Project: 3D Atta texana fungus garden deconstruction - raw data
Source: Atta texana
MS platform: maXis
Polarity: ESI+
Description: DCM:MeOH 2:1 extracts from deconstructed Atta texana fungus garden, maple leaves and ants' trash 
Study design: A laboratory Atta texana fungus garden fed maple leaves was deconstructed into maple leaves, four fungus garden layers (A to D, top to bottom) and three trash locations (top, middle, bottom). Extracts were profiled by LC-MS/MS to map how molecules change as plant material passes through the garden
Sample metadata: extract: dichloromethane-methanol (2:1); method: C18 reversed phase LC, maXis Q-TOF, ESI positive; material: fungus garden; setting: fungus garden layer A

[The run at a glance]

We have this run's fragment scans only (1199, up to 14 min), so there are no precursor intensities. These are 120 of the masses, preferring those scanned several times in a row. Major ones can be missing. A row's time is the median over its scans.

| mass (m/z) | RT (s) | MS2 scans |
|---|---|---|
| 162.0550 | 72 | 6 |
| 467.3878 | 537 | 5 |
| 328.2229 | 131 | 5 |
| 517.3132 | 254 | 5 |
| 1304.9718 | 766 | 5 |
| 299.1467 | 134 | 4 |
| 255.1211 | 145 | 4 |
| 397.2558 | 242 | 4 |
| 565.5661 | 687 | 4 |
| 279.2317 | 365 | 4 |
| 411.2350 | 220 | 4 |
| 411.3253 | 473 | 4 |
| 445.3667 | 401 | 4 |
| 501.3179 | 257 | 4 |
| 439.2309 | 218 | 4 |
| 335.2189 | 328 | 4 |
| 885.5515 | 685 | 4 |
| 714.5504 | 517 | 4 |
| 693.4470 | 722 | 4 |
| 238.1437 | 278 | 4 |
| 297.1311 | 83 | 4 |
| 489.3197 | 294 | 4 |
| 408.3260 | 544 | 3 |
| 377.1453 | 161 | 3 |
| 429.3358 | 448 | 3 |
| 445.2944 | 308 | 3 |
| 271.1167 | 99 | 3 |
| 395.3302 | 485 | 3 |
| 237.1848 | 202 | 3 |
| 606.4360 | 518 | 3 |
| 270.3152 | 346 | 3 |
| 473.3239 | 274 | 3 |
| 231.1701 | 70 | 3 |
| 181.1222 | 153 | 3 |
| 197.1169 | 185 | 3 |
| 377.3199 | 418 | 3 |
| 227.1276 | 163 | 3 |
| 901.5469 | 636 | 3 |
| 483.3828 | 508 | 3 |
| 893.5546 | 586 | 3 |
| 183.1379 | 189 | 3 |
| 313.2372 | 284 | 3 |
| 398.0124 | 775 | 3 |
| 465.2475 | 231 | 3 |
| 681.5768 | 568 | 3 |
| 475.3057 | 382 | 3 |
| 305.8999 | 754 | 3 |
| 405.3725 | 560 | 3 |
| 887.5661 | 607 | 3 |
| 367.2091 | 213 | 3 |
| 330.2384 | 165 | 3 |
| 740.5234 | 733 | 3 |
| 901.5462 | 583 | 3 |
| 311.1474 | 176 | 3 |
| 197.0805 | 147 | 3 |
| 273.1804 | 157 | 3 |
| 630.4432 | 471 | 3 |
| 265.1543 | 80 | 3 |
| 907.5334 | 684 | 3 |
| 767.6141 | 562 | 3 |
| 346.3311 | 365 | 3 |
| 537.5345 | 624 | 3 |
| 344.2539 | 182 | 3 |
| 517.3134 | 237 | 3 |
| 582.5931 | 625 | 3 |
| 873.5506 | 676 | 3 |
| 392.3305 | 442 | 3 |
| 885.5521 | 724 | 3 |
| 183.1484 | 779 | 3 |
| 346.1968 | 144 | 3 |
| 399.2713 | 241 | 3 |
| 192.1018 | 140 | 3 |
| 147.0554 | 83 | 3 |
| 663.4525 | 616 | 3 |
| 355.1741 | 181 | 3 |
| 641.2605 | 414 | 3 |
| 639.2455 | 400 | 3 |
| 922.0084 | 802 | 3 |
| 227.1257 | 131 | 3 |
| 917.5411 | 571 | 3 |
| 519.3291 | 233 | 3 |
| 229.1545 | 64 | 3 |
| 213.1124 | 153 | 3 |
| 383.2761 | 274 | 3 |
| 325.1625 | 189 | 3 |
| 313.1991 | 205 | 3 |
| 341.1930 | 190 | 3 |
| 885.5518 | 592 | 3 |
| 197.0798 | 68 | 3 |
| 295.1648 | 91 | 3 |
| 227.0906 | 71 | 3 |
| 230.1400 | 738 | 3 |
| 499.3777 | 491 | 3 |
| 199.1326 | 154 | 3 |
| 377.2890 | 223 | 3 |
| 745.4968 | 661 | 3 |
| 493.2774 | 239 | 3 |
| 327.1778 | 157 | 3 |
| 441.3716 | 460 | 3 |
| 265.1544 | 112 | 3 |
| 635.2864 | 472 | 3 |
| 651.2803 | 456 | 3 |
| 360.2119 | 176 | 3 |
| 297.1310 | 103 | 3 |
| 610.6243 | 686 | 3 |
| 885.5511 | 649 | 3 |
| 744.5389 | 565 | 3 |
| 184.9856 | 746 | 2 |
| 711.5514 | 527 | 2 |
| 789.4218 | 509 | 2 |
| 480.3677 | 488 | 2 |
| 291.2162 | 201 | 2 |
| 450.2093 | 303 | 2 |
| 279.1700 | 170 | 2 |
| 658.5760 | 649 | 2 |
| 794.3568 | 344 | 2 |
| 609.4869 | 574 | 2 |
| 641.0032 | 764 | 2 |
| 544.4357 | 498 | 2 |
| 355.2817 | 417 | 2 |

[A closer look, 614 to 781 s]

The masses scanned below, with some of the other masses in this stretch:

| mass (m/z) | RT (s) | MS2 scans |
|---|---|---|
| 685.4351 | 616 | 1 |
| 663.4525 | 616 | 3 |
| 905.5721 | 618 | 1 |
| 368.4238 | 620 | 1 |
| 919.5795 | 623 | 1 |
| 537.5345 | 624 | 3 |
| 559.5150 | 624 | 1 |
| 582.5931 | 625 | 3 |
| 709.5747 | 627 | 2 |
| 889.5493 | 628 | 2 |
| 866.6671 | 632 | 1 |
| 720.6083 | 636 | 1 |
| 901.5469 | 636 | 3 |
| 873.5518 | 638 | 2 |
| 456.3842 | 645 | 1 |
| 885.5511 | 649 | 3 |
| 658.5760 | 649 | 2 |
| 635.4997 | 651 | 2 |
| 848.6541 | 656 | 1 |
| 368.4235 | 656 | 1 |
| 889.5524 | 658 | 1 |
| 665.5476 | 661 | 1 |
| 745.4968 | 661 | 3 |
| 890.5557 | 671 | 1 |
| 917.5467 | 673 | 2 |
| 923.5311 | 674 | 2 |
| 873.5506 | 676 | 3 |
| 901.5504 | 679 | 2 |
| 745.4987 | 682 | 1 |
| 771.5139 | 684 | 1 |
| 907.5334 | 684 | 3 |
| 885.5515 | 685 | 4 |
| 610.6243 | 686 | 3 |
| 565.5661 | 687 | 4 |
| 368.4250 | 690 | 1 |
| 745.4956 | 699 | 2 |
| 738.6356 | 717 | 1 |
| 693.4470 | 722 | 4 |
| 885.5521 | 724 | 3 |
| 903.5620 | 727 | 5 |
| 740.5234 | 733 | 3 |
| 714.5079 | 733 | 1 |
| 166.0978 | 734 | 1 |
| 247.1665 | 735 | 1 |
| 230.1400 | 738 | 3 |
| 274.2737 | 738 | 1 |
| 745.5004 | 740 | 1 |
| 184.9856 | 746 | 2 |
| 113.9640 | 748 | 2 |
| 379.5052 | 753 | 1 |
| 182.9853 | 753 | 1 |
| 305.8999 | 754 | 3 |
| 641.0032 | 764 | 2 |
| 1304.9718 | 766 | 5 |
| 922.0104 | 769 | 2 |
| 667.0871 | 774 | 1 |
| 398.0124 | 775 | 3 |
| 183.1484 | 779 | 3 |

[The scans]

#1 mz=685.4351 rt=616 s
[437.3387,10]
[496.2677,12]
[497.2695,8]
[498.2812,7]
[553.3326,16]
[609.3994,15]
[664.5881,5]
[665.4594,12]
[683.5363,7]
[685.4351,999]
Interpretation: Ion formula probably C42H63NaO4P+. Another ion of the same compound would help confirm this.

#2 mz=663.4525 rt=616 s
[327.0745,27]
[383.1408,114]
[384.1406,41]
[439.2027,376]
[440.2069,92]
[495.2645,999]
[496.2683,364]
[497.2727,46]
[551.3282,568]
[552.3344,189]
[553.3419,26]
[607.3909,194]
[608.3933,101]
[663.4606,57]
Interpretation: C42H63O4P, seen as [M+H]+. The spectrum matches Tris(2,4-di-tert-butylphenyl)phosphate, CC(C)(C)c1ccc(OP(=O)(Oc2ccc(C(C)(C)C)cc2C(C)(C)C)Oc2ccc(C(C)(C)C)cc2C(C)(C)C)c(C(C)(C)C)c1 (MSI level 2).
Peak formulas, by exact mass: 663.4606 = C42H64O4P+ (precursor) | 607.3909 = C38H56O4P+ loss of C4H8 | 551.3282 = C34H48O4P+ | 495.2645 = C30H40O4P+ | 439.2027 = C26H32O4P+ | 383.1408 = C22H24O4P+

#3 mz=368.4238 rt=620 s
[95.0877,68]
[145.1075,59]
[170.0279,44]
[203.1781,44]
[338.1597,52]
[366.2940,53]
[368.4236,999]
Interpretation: Ion formula probably C25H54N+.

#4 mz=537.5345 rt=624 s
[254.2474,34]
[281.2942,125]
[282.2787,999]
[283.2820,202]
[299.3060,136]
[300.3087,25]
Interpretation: [M+H]+ of C34H68N2O2; a weak lead is N-[2-(hexadecanoylamino)ethyl]hexadecanamide, CCCCCCCCCCCCCCCC(=O)NCCNC(=O)CCCCCCCCCCCCCCC or something close to it. (p = 0.68). Likely class: Fatty Acyls.
Peak formulas, by exact mass: 299.3060 = C18H39N2O+ | 282.2787 = C18H36NO+ | 281.2942 = C18H37N2+

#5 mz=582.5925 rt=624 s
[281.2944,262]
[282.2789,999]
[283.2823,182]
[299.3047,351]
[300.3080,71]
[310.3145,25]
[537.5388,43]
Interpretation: [M+NH4]+ of C36H72N2O2; probably N-[2-(hexadecanoylamino)ethyl]octadecanamide, CCCCCCCCCCCCCCCCCC(=O)NCCNC(=O)CCCCCCCCCCCCCCC or a near isomer. (p = 0.71).
Peak formulas, by exact mass: 299.3047 = C18H39N2O+ | 282.2789 = C18H36NO+ | 281.2944 = C18H37N2+

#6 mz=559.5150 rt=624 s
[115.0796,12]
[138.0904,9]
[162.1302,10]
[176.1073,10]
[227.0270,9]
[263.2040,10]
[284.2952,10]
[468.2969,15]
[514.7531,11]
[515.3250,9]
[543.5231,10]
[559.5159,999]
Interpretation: Appears at about the same time as scan 4, and together they fit one molecule, C34H68N2O2, as [M+H]+ there and [M+Na]+ here. So this ion is probably C34H68N2NaO2+.

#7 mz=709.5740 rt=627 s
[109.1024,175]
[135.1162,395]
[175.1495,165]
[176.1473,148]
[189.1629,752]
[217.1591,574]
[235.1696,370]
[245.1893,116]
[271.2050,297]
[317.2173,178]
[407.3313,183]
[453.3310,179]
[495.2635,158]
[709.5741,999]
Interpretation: Ion C46H77O5+, likely [M+H]+ of C46H76O5; structure open. (p = 0.88).
Peak formulas, by exact mass: 709.5741 = C46H77O5+ (precursor) | 407.3313 = C29H43O+ | 271.2050 = C19H27O+ | 245.1893 = C17H25O+ | 235.1696 = C15H23O2+ | 217.1591 = C15H21O+ | 189.1629 = C14H21+ | 135.1162 = C10H15+
Structure candidates for C46H76O5 [M+H]+, most likely first: 0.33 CCCCCCCCCCCCCCCC(=O)OC1CCC2(C)C(CCC3(C)C2C(=O)C=C2C4CC(C)(C(=O)O)CCC4(C)CCC23C)C1(C)C | 0.03 CCCCCCCCCCCCCCCC(=O)OC1CCC2(C)C(CCC3(C)C2C(=O)C=C2C4CC(C)(C)CCC4(C(=O)O)CCC23C)C1(C)C (in silico) | 0.64 other

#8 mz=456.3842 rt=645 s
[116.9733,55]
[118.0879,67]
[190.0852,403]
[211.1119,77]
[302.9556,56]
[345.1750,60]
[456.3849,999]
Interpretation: Ranked ion formulas (unconfirmed): C30H50NO2+, score 0.48.

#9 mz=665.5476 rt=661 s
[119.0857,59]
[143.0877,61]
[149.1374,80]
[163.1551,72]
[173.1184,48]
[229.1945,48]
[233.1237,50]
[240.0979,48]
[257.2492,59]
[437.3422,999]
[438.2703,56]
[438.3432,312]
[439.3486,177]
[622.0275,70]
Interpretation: Ion formula probably C44H73O4+. (p = 0.62).
Peak formulas, by exact mass: 437.3422 = C30H45O2+ | 229.1945 = C17H25+ | 119.0857 = C9H11+

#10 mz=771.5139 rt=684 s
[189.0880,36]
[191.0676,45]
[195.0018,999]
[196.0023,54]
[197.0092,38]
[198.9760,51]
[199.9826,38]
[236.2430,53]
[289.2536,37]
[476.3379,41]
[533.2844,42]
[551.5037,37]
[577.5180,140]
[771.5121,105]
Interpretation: Ion C40H77NaO10P+, likely [M+Na]+ of C40H77O10P; structure open. (p = 0.85). Likely class: Glycerophospholipids.
Peak formulas, by exact mass: 771.5121 = C40H77NaO10P+ (precursor) | 198.9760 = C5H5NaO5P+ | 195.0018 = C3H9NaO6P+ | 191.0676 = C9H12NaO3+

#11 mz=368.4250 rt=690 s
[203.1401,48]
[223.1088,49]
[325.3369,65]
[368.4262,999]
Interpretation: Ion formula probably C25H54N+.

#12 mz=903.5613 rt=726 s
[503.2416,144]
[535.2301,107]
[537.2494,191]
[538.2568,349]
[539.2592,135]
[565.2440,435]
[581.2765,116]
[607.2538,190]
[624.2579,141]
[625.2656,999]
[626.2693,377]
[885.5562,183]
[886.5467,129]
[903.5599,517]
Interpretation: Ion formula probably C55H75N4O7+. Another ion of the same compound would help confirm this. (p = 0.68).
Peak formulas, by exact mass: 885.5562 = C55H73N4O6+ loss of H2O | 625.2656 = C35H37N4O7+ | 624.2579 = C35H36N4O7+• | 607.2538 = C35H35N4O6+ | 581.2765 = C34H37N4O5+ | 565.2440 = C33H33N4O5+ | 537.2494 = C32H33N4O4+ | 535.2301 = C29H33N3O7+•

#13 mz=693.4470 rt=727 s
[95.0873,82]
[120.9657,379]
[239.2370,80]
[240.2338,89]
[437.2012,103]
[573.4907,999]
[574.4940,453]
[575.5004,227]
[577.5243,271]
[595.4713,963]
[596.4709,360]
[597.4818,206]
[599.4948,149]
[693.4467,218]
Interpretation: Composition C37H67NaO8P+; not identified further. A better scan would help confirm this.

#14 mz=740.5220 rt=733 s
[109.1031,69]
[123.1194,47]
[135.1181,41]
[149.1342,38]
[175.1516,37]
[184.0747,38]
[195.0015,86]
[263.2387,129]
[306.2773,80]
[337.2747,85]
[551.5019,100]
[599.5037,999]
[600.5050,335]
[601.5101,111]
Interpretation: phosphatidylethanolamine; PE 36:4; C41H74NO8P; [M+H]+.
Peak formulas, by exact mass: 599.5037 = C39H67O4+ | 551.5019 = C35H67O4+ | 337.2747 = C21H37O3+ | 306.2773 = C20H36NO+

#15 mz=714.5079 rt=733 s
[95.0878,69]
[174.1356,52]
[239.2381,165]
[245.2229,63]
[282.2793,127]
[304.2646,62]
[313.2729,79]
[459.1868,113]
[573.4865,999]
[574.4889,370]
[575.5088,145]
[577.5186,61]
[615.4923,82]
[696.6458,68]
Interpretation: PE 34:3, C39H72NO8P, [M+H]+; phosphatidylethanolamine by its class-specific fragments.
Peak formulas, by exact mass: 577.5186 = C37H69O4+ | 573.4865 = C37H65O4+ | 313.2729 = C19H37O3+ | 304.2646 = C20H34NO+ | 282.2793 = C18H36NO+

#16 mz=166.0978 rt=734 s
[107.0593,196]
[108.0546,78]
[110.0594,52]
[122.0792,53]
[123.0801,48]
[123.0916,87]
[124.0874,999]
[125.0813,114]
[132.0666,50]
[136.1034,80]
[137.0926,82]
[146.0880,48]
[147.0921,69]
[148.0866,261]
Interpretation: Ion C8H12N3O+, likely [M+H]+ of C8H11N3O; structure open. A better scan would help confirm this. (p = 0.84).
Peak formulas, by exact mass: 148.0866 = C8H10N3+ loss of H2O | 124.0874 = C6H10N3+ loss of C2H2O | 123.0916 = C7H11N2+ loss of HNCO | 110.0594 = C6H8NO+ loss of C2H4N2 | 108.0546 = C5H6N3+ loss of C3H6O | 107.0593 = C6H7N2+ loss of C2H5NO
Structure candidates for C8H11N3O [M+H]+, most likely first: 0.08 N-(2,5-dimethylpyrimidin-4-yl)acetamide, CC(=O)Nc1nc(C)ncc1C (in silico) | 0.04 CC(=O)Nc1cnc(C)nc1C (in silico) | 0.03 CC(=O)Nc1nc(C)cnc1C (in silico) | 0.85 other

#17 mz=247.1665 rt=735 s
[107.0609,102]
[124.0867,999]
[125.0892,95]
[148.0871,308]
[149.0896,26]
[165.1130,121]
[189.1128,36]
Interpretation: Ion formula probably C12H19N6+. (p = 0.74).
Peak formulas, by exact mass: 165.1130 = C8H13N4+ loss of C4H6N2 | 148.0871 = C8H10N3+ loss of C4H9N3 | 124.0867 = C6H10N3+ | 107.0609 = C6H7N2+

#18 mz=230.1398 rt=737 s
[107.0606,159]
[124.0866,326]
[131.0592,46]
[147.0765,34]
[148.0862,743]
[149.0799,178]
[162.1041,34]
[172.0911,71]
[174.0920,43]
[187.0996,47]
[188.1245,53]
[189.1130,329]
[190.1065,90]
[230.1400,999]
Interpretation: Composition C12H16N5+; not identified further. (p = 0.98). Likely class: Diazines. A better scan would help confirm this.
Peak formulas, by exact mass: 230.1400 = C12H16N5+ (precursor) | 189.1130 = C10H13N4+ loss of C2H3N | 148.0862 = C8H10N3+ loss of C4H6N2 | 124.0866 = C6H10N3+ | 107.0606 = C6H7N2+

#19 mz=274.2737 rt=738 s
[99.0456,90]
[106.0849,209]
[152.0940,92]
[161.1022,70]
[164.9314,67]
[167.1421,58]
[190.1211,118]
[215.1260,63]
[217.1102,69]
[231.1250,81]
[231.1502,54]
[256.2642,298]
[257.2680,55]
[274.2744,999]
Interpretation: Composition C16H36NO2+; not identified further.

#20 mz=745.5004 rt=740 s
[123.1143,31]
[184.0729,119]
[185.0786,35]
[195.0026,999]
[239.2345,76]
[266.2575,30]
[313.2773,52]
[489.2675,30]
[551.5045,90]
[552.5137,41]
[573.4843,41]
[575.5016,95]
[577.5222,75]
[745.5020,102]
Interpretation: Level 3: C38H75O10P | [M+Na]+ | PG 32:0 or isomer. Belongs to phosphatidylglycerol (or its isomer BMP).
Peak formulas, by exact mass: 745.5020 = C38H75NaO10P+ (precursor) | 551.5045 = C35H67O4+ | 195.0026 = C3H9NaO6P+

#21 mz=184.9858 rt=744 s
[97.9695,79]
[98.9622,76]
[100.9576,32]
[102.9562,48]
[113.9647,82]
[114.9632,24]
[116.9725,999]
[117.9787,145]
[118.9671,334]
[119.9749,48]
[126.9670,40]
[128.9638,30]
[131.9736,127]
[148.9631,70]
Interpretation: Likely inorganic or metal-containing ion. (p = 0.80)

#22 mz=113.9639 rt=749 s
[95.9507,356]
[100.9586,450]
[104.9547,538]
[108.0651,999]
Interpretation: Likely inorganic or metal-containing ion. A better scan would help confirm this. (p = 0.78)

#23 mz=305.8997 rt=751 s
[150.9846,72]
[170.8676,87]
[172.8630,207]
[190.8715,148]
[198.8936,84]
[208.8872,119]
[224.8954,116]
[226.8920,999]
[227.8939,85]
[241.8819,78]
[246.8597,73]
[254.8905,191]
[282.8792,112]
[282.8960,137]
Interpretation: Likely inorganic or metal-containing ion. (p = 0.65)

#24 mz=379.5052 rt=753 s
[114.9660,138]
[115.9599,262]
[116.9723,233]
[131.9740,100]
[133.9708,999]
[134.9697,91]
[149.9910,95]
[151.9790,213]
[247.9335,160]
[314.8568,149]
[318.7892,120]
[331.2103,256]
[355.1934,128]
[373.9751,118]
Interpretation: Likely inorganic or metal-containing ion. (p = 0.65)

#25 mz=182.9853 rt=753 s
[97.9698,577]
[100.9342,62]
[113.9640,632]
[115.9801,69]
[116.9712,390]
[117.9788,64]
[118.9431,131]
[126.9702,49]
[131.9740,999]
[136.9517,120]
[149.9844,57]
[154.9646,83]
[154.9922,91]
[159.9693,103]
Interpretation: Likely inorganic or metal-containing ion. (p = 0.80)

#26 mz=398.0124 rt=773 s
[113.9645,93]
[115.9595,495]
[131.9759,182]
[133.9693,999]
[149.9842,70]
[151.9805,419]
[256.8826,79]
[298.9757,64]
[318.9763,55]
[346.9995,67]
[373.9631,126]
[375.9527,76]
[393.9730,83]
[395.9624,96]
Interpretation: Likely inorganic or metal-containing ion. (p = 0.80)

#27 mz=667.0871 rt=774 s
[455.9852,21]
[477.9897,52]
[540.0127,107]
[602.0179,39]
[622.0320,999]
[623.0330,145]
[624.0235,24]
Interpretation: Precursor loses C2H7N to 622.0320.

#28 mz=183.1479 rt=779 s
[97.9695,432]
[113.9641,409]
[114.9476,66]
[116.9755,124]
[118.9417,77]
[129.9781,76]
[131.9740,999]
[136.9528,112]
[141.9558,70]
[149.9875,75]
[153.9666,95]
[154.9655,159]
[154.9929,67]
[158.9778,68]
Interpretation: Likely inorganic or metal-containing ion. (p = 0.80)

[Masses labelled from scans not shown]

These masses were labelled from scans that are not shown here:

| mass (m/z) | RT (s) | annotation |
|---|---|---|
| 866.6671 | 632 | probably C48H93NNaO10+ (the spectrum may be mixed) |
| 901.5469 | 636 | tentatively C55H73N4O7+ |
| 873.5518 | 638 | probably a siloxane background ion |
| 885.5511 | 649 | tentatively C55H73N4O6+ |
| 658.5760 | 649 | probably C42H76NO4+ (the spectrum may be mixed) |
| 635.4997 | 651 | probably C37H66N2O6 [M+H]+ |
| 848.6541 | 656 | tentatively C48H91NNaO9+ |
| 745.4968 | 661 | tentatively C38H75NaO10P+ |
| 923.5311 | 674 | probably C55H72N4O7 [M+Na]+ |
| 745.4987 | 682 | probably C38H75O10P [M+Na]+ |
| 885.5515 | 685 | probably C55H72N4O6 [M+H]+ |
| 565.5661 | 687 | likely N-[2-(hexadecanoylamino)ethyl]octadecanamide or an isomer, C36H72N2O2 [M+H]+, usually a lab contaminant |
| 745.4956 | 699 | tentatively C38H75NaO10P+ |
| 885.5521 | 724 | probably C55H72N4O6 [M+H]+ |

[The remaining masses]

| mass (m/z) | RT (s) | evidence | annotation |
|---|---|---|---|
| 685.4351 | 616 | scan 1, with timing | probably [M+Na]+ of the molecule that gives 663.4525 (putatively Tris(2,4-di-tert-butylphenyl)phosphate), usually a lab contaminant |
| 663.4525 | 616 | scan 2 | putatively Tris(2,4-di-tert-butylphenyl)phosphate, C42H63O4P [M+H]+, usually a lab contaminant |
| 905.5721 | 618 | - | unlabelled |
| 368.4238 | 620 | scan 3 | tentatively C25H54N+ |
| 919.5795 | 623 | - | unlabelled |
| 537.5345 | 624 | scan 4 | tentatively N-[2-(hexadecanoylamino)ethyl]hexadecanamide or an isomer, C34H68N2O2 [M+H]+, usually a lab contaminant |
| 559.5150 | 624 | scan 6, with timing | probably [M+Na]+ of the molecule that gives 537.5345 (tentatively N-[2-(hexadecanoylamino)ethyl]hexadecanamide or an isomer), usually a lab contaminant |
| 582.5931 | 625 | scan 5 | likely N-[2-(hexadecanoylamino)ethyl]octadecanamide or an isomer, C36H72N2O2 [M+NH4]+, usually a lab contaminant |
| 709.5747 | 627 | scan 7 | probably C46H76O5 [M+H]+ |
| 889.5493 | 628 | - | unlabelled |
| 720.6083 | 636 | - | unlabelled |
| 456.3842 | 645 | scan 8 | unlabelled |
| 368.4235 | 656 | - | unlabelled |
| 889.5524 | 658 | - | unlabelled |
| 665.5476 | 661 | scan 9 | tentatively C44H73O4+ |
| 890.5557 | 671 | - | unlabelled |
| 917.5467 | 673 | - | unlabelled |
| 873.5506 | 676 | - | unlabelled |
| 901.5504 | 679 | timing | probably [M+H]+ of the molecule that gives 923.5311 (C55H72N4O7) |
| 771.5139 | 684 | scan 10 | probably C40H77O10P [M+Na]+ |
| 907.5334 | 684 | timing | probably [M+Na]+ of the molecule that gives 885.5515 (C55H72N4O6) |
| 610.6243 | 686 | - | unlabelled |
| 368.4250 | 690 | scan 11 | tentatively C25H54N+ |
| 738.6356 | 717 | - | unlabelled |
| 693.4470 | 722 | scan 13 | probably C37H67NaO8P+ |
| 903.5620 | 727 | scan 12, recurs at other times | tentatively C55H75N4O7+ (perhaps background, or a peak's tail) |
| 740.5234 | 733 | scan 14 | PE 36:4, C41H74NO8P [M+H]+ |
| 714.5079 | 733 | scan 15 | PE 34:3, C39H72NO8P [M+H]+ |
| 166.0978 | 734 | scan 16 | probably C8H11N3O [M+H]+ |
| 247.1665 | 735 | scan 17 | tentatively C12H19N6+ |
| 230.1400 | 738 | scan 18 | probably C12H16N5+ |
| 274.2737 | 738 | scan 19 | probably C16H36NO2+ |
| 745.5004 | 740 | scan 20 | tentatively PG 32:0 or an isomer, C38H75O10P [M+Na]+ |
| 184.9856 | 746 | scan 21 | probably an inorganic or metal-containing ion |
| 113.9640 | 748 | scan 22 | probably an inorganic or metal-containing ion |
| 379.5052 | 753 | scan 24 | probably an inorganic or metal-containing ion |
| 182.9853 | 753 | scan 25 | probably an inorganic or metal-containing ion |
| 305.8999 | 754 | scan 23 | probably an inorganic or metal-containing ion |
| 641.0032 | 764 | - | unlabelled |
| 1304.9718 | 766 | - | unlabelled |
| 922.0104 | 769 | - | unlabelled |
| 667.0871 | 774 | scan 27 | unlabelled |
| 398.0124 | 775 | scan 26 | probably an inorganic or metal-containing ion |
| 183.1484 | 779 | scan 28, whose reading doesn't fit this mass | unlabelled |

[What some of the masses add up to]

- At 616 s, 2 masses probably come from one molecule, putatively Tris(2,4-di-tert-butylphenyl)phosphate (C42H63O4P), usually a lab contaminant: 663.4525 [M+H]+ and 685.4351 [M+Na]+.
- At 624 s, 2 masses probably come from one molecule, tentatively N-[2-(hexadecanoylamino)ethyl]hexadecanamide or an isomer (C34H68N2O2), usually a lab contaminant: 537.5345 [M+H]+ and 559.5150 [M+Na]+.
- At 674 s, 2 masses probably come from one molecule, C55H72N4O7: 923.5311 [M+Na]+ and 901.5504 [M+H]+.
- At 685 s, 2 masses probably come from one molecule, C55H72N4O6: 885.5515 [M+H]+ and 907.5334 [M+Na]+.